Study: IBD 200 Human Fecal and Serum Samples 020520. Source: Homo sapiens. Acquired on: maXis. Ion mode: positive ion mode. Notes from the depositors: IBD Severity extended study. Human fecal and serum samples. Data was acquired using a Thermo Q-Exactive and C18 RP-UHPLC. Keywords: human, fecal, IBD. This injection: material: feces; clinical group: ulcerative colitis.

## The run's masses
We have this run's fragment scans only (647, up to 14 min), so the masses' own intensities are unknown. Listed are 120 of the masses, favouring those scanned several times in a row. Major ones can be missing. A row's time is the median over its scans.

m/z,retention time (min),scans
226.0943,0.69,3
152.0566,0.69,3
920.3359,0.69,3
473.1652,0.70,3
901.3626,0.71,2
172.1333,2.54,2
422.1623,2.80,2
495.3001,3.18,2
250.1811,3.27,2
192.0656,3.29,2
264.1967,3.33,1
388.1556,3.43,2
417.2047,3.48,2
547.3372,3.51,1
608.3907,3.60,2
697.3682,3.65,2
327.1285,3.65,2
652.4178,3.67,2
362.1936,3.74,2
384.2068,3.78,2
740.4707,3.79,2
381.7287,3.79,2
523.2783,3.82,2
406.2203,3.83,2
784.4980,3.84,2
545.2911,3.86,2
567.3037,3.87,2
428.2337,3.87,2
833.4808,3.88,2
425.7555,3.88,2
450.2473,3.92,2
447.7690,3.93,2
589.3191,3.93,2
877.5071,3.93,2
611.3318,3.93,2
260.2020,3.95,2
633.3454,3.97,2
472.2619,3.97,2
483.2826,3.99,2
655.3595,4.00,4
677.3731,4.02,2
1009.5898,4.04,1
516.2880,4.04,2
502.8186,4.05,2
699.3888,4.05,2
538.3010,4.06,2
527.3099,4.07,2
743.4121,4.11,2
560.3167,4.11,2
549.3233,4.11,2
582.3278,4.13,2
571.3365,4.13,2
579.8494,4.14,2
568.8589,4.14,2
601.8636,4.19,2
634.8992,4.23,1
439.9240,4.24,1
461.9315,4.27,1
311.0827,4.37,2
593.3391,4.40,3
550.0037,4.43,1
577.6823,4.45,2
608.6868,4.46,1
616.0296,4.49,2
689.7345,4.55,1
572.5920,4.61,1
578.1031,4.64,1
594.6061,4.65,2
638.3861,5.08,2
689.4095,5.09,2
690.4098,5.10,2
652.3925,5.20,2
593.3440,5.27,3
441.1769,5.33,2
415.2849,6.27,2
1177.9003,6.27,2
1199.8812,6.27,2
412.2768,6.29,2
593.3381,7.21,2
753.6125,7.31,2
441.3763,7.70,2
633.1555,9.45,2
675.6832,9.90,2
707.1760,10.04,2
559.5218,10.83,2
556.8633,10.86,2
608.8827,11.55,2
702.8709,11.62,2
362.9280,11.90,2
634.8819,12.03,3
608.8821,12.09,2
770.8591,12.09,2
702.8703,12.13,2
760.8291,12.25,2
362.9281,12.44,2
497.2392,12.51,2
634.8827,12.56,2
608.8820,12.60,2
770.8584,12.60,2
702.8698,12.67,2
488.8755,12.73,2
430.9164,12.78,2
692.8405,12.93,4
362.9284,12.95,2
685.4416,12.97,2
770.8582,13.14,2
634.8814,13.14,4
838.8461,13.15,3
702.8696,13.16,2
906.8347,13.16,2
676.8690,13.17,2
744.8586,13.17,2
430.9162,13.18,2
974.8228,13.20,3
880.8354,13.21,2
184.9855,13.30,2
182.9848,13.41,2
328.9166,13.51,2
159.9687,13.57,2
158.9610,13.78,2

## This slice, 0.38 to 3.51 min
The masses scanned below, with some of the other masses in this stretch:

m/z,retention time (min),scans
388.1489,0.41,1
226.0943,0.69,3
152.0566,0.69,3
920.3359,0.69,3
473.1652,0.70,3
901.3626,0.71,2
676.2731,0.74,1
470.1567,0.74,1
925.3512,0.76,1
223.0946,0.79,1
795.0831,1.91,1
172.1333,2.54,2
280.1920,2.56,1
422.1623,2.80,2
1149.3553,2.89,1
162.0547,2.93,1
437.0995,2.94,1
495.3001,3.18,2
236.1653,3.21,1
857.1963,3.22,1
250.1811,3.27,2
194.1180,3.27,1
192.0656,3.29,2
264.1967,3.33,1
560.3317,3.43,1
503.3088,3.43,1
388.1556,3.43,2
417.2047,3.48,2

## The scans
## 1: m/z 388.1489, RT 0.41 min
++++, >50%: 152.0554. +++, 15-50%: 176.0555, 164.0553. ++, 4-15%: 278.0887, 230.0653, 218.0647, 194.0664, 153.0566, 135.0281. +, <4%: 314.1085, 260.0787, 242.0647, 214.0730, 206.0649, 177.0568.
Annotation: Tentative composition C14H22N5O8+.
Peaks:
  152.0554 C5H6N5O+
  164.0553 C6H6N5O+
  176.0555 C7H6N5O+
  194.0664 C7H8N5O2+
  218.0647 C8H12NO6+
  230.0653 C9H12NO6+

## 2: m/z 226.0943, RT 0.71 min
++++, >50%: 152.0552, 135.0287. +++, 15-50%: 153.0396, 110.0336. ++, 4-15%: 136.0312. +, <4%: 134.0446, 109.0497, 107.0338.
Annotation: Neutral formula C8H11N5O3 ([M+H]+); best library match Acyclovir, SMILES Nc1nc2c(ncn2COCCO)c(=O)[nH]1.
Peaks:
  107.0338 C4H3N4+
  109.0497 C4H5N4+
  110.0336 C4H4N3O+
  134.0446 C5H4N5+
  135.0287 C5H3N4O+
  152.0552 C5H6N5O+ protonated guanine
  153.0396 C5H5N4O2+

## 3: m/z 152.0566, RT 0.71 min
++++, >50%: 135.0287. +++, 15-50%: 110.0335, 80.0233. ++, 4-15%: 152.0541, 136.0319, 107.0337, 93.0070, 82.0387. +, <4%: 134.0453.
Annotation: [M+H]+, C5H5N5O, O=c1nc(N)[nH]c2nc[nH]c12, guanine [level 2] Could also be Isoguanine (Nc1nc(=O)[nH]c2nc[nH]c12). (Organoheterocyclic compounds / Imidazopyrimidines).
Peaks:
  80.0233 C3H2N3+
  93.0070 C4HN2O+
  110.0335 C4H4N3O+
  135.0287 C5H3N4O+
  152.0541 C5H6N5O+ (precursor)

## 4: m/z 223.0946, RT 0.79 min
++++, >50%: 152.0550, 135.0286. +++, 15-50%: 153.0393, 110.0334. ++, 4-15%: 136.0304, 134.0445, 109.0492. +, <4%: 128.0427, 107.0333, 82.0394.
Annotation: Tentative composition C8H11N6O2+.
Ranked candidates for C8H10N6O2 [M+H]+:
  2-amino-9-(1,2-oxazolidin-5-yl)-1H-purin-6-one, Nc1nc2c(ncn2C2CCNO2)c(=O)[nH]1 0.18
  3-(2-amino-6-oxo-1H-purin-7-yl)propanamide, NC(=O)CCn1cnc2nc(N)[nH]c(=O)c21 0.10
  other 0.72
Peaks:
  109.0492 C4H5N4+
  110.0334 C4H4N3O+
  134.0445 C5H4N5+
  135.0286 C5H3N4O+
  152.0550 C5H6N5O+
  153.0393 C5H5N4O2+

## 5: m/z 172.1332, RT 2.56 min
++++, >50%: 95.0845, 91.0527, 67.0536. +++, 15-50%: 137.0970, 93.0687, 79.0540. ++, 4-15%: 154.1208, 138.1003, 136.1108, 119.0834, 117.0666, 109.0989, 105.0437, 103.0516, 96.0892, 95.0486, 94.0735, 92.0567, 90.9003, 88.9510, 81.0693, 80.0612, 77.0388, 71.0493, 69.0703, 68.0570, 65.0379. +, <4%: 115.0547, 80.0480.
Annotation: C9H17NO2, [M+H]+: gabapentin or an isomer (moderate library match). NCC1(CC(=O)O)CCCCC1. Belongs to Organic acids and derivatives > Carboxylic acids and derivatives.
Peaks:
  65.0379 C5H5+
  67.0536 C5H7+
  69.0703 C5H9+
  71.0493 C4H7O+
  77.0388 C6H5+
  79.0540 C6H7+
  80.0480 C5H6N+
  81.0693 C6H9+
  91.0527 C7H7+
  93.0687 C7H9+
  95.0845 C7H11+
  109.0989 C8H13+
  119.0834 C9H11+
  136.1108 C9H14N+
  154.1208 C9H16NO+

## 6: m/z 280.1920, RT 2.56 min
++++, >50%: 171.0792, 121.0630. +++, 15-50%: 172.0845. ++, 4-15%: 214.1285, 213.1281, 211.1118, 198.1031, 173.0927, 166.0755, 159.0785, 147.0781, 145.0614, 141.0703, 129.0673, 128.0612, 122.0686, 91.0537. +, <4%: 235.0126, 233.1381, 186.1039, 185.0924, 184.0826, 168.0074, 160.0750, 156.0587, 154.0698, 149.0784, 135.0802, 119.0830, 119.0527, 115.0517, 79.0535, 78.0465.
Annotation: Tentative composition C16H26NO3+.
Peaks:
  91.0537 C7H7+
  121.0630 C8H9O+
  129.0673 C10H9+
  147.0781 C10H11O+

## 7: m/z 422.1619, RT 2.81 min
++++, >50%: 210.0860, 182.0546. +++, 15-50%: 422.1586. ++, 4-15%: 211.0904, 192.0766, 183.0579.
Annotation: Tentatively O=c1n(CCCN2CCN(c3ccc(O)c(Cl)c3)CC2)nc2n1C=CC(O)C2O (C19H24ClN5O4, [M+H]+). Likely class: Diazinanes.
Ranked candidates for C19H24ClN5O4 [M+H]+:
  O=c1n(CCCN2CCN(c3ccc(O)c(Cl)c3)CC2)nc2n1C=CC(O)C2O 0.50
  other 0.50

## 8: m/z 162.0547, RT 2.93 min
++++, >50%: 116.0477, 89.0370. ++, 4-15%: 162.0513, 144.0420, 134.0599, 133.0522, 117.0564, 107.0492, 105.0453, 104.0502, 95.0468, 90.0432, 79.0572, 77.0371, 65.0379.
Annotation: C9H8NO2+; most likely C9H7NO2 as [M+H]+. No structure assigned. Likely class: Quinolines and derivatives.
Ranked candidates for C9H7NO2 [M+H]+:
  2,8-Quinolinediol, O=c1ccc2cccc(O)c2[nH]1 0.27
  quinoline-2,6-diol, Oc1ccc2nc(O)ccc2c1 0.06
  5-hydroxy-1H-quinolin-2-one, O=c1ccc2c(O)cccc2[nH]1 0.04
  other 0.63
Peaks:
  65.0379 C5H5+
  77.0371 C6H5+
  89.0370 C7H5+
  95.0468 C6H7O+
  107.0492 C7H7O+
  116.0477 C8H6N+
  134.0599 C8H8NO+
  144.0420 C9H6NO+

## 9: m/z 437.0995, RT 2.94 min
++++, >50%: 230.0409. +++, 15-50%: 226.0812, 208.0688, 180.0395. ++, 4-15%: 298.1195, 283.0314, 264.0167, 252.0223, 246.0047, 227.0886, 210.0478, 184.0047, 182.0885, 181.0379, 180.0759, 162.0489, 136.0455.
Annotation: Tentative composition C20H18N2NaO8+. This ion alone may not settle the call.
Peaks:
  180.0395 C10H7NNaO+
  180.0759 C11H11NNa+
  226.0812 C12H13NNaO2+
  252.0223 C12H7NNaO4+

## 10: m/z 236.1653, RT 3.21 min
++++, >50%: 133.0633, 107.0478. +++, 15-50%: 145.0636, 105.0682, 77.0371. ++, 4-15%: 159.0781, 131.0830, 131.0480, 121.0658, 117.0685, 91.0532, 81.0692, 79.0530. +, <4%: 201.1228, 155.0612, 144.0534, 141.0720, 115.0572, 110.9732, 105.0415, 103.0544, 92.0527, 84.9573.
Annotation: Level 2: C14H21NO2 | [M+H]+ | NCC(c1ccc(O)cc1)C1(O)CCCCC1.
Peaks:
  77.0371 C6H5+ phenyl
  79.0530 C6H7+
  81.0692 C6H9+
  91.0532 C7H7+ benzyl/tropylium
  103.0544 C8H7+
  105.0682 C8H9+
  107.0478 C7H7O+
  117.0685 C9H9+
  131.0830 C10H11+
  133.0633 C9H9O+
  159.0781 C11H11O+

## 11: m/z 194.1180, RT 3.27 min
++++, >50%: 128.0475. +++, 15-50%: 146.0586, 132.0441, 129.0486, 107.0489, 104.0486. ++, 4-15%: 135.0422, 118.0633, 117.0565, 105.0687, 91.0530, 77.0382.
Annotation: Composition C11H16NO2+; not identified further.
Peaks:
  77.0382 C6H5+
  91.0530 C7H7+
  104.0486 C7H6N+
  105.0687 C8H9+
  107.0489 C7H7O+
  118.0633 C8H8N+
  128.0475 C9H6N+
  132.0441 C8H6NO+
  135.0422 C8H7O2+
  146.0586 C9H8NO+

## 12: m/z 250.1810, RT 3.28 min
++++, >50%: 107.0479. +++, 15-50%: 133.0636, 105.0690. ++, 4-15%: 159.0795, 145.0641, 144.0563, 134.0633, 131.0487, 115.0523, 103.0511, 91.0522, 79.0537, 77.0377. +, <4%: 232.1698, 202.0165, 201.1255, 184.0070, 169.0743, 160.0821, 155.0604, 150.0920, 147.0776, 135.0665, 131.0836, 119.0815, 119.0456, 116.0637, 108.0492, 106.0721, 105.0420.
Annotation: N,O-Didesvenlafaxine, C15H23NO2, [M+H]+, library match (level 2). SMILES CNCC(c1ccc(O)cc1)C1(O)CCCCC1. Compound class: Organic oxygen compounds > Organooxygen compounds.
Peaks:
  77.0377 C6H5+ phenyl
  79.0537 C6H7+
  91.0522 C7H7+ benzyl/tropylium
  105.0690 C8H9+
  107.0479 C7H7O+
  115.0523 C9H7+
  131.0487 C9H7O+
  131.0836 C10H11+
  133.0636 C9H9O+
  147.0776 C10H11O+

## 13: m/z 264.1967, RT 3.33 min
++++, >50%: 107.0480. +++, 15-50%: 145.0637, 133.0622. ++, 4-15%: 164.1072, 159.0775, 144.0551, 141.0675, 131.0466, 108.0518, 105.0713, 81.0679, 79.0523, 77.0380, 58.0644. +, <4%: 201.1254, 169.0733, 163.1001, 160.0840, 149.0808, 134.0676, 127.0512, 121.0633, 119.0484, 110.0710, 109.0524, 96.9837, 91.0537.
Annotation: [M+H]+ of C16H25NO2. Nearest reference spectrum Desvenlafaxine, CN(C)CC(c1ccc(O)cc1)C1(O)CCCCC1; the fit is partial, so an isomer is as likely.
Peaks:
  58.0644 C3H8N+
  77.0380 C6H5+
  79.0523 C6H7+
  81.0679 C6H9+
  91.0537 C7H7+
  107.0480 C7H7O+
  121.0633 C8H9O+
  131.0466 C9H7O+
  133.0622 C9H9O+
  141.0675 C11H9+
  145.0637 C10H9O+

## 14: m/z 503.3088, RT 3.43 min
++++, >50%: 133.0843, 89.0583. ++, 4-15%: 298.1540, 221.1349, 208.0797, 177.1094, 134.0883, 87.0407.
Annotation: [M+H]+ of undecaethylene glycol (C22H46O12); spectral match. OCCOCCOCCOCCOCCOCCOCCOCCOCCOCCOCCO.
Peaks:
  89.0583 C4H9O2+

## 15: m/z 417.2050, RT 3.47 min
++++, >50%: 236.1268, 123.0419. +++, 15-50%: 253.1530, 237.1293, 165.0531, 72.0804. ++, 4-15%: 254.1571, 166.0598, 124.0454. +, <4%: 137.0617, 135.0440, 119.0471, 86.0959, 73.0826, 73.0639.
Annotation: C22H29N2O6+; most likely C22H28N2O6 as [M+H]+. No structure assigned.
Ranked candidates for C22H28N2O6 [M+H]+:
  O=C(CCc1ccc(O)c(O)c1)NCCCCNC(=O)CCc1ccc(O)c(O)c1 (in silico) 0.21
  O=C(CCc1ccc(O)cc1O)NCCCCNC(=O)CCc1ccc(O)cc1O 0.04
  other 0.75
Peaks:
  72.0804 C4H10N+
  123.0419 C7H7O2+
  165.0531 C9H9O3+
  236.1268 C13H18NO3+
  253.1530 C13H21N2O3+

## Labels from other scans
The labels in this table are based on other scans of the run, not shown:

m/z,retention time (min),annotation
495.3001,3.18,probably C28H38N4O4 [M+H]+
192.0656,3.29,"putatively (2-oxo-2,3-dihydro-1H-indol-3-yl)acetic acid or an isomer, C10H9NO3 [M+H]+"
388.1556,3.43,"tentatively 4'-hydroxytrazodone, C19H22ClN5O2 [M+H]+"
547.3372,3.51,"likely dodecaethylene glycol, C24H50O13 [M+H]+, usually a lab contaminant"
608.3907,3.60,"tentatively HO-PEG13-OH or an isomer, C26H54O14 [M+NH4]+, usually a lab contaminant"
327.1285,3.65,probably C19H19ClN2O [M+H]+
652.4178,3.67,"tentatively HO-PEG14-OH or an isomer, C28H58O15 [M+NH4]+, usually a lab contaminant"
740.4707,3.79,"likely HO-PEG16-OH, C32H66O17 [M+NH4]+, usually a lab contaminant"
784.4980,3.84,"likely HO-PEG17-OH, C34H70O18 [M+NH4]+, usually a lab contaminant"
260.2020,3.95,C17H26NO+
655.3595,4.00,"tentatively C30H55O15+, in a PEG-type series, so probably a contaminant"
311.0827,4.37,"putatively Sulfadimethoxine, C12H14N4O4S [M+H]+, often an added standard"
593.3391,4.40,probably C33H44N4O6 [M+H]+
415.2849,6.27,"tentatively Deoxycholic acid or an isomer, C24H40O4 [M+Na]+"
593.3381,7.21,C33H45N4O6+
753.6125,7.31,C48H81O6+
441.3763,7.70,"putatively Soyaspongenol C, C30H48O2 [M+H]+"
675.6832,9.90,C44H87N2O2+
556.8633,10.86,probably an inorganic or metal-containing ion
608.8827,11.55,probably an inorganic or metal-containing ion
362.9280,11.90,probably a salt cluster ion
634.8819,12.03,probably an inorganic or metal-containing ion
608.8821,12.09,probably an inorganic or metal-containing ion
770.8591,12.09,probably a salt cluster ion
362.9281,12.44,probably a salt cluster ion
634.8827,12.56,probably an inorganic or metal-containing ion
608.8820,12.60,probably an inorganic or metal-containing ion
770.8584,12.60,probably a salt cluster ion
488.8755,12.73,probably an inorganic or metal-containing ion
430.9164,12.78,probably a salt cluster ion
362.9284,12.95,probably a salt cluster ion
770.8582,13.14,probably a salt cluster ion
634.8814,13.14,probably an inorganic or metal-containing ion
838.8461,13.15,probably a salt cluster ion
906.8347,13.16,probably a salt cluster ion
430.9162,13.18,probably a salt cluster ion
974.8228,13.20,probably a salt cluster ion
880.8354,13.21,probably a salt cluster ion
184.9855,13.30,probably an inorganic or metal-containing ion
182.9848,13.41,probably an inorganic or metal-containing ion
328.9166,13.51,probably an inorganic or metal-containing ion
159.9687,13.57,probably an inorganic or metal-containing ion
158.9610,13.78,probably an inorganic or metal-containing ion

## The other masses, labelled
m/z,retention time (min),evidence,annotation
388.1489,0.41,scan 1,tentatively C14H22N5O8+
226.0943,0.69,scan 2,"putatively Acyclovir, C8H11N5O3 [M+H]+"
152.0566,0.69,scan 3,"putatively guanine or an isomer, C5H5N5O [M+H]+"
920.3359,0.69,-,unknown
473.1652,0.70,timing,probably [2M+Na]+ of the molecule that gives 226.0943 (putatively Acyclovir)
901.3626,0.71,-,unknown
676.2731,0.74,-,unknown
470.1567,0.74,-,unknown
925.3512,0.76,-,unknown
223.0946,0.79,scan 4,tentatively C8H11N6O2+
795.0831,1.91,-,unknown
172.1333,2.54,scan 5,"tentatively gabapentin or an isomer, C9H17NO2 [M+H]+"
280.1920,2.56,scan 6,tentatively C16H26NO3+
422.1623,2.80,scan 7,"tentatively O=c1n(CCCN2CCN(c3ccc(O)c(Cl)c3)CC2)nc2n1C=CC(O)C2O, C19H24ClN5O4 [M+H]+"
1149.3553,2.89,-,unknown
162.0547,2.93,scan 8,probably C9H7NO2 [M+H]+
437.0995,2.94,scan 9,tentatively C20H18N2NaO8+
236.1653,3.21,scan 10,"putatively NCC(c1ccc(O)cc1)C1(O)CCCCC1, C14H21NO2 [M+H]+"
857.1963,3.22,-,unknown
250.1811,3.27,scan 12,"putatively N,O-Didesvenlafaxine, C15H23NO2 [M+H]+"
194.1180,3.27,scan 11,C11H16NO2+
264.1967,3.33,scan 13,"tentatively Desvenlafaxine or an isomer, C16H25NO2 [M+H]+"
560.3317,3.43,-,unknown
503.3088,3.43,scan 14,"putatively undecaethylene glycol, C22H46O12 [M+H]+, usually a lab contaminant"
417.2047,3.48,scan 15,probably C22H28N2O6 [M+H]+
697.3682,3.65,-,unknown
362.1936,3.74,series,"probably an ethoxylated polymer, one of a series 44.026 Da apart in neutral mass"
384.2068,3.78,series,"probably an ethoxylated polymer, one of a series 44.026 Da apart in neutral mass"
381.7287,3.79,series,"probably an ethoxylated polymer, one of a series 44.026 Da apart in neutral mass"
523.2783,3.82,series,"probably an ethoxylated polymer, one of a series 44.026 Da apart in neutral mass"
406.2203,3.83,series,"probably an ethoxylated polymer, one of a series 44.026 Da apart in neutral mass"
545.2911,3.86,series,"probably an ethoxylated polymer, one of a series 44.026 Da apart in neutral mass"
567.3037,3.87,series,"probably an ethoxylated polymer, one of a series 44.026 Da apart in neutral mass"
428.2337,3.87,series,"probably an ethoxylated polymer, one of a series 44.026 Da apart in neutral mass"
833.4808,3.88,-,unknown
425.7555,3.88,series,"probably an ethoxylated polymer, one of a series 44.026 Da apart in neutral mass"
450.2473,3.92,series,"probably an ethoxylated polymer, one of a series 44.026 Da apart in neutral mass"
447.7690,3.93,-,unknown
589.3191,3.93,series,"probably an ethoxylated polymer, one of a series 44.026 Da apart in neutral mass"
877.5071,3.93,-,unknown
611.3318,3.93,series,"probably an ethoxylated polymer, one of a series 44.026 Da apart in neutral mass"
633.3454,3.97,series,"probably an ethoxylated polymer, one of a series 44.026 Da apart in neutral mass"
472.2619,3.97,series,"probably an ethoxylated polymer, one of a series 44.026 Da apart in neutral mass"
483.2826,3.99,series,"probably an ethoxylated polymer, one of a series 44.026 Da apart in neutral mass"
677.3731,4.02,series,"probably an ethoxylated polymer, one of a series 44.026 Da apart in neutral mass"
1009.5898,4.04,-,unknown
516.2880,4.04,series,"probably an ethoxylated polymer, one of a series 44.026 Da apart in neutral mass"
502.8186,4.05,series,"probably an ethoxylated polymer, one of a series 44.026 Da apart in neutral mass"
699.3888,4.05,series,"probably an ethoxylated polymer, one of a series 44.026 Da apart in neutral mass"
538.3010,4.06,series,"probably an ethoxylated polymer, one of a series 44.026 Da apart in neutral mass"
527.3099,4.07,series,"probably an ethoxylated polymer, one of a series 44.026 Da apart in neutral mass"
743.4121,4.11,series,"probably an ethoxylated polymer, one of a series 44.026 Da apart in neutral mass"
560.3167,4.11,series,"probably an ethoxylated polymer, one of a series 44.026 Da apart in neutral mass"
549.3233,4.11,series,"probably an ethoxylated polymer, one of a series 44.026 Da apart in neutral mass"
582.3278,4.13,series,"probably an ethoxylated polymer, one of a series 44.026 Da apart in neutral mass"
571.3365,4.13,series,"probably an ethoxylated polymer, one of a series 44.026 Da apart in neutral mass"
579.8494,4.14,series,"probably an ethoxylated polymer, one of a series 44.026 Da apart in neutral mass"
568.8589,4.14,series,"probably an ethoxylated polymer, one of a series 44.026 Da apart in neutral mass"
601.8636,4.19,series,"probably an ethoxylated polymer, one of a series 44.026 Da apart in neutral mass"
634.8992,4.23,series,"probably an ethoxylated polymer, one of a series 44.026 Da apart in neutral mass"
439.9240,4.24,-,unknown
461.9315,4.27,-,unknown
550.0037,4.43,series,"probably an ethoxylated polymer, one of a series 44.026 Da apart in neutral mass"
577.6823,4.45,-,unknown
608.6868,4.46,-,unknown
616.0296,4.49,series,"probably an ethoxylated polymer, one of a series 44.026 Da apart in neutral mass"
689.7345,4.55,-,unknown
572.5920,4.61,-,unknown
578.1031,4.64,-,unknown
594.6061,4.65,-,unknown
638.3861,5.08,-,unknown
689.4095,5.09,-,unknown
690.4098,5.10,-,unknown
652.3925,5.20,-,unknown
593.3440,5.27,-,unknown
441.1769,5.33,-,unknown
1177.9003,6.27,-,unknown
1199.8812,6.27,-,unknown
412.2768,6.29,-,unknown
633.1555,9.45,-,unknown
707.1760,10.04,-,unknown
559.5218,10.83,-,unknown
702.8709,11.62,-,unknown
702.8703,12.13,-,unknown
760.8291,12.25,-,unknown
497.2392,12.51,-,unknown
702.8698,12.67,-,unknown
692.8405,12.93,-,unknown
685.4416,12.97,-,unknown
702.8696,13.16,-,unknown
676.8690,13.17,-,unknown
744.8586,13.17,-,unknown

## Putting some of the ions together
- At 0.69 min, 2 masses probably come from one molecule, putatively Acyclovir (C8H11N5O3): 226.0943 [M+H]+ and 473.1652 [2M+Na]+.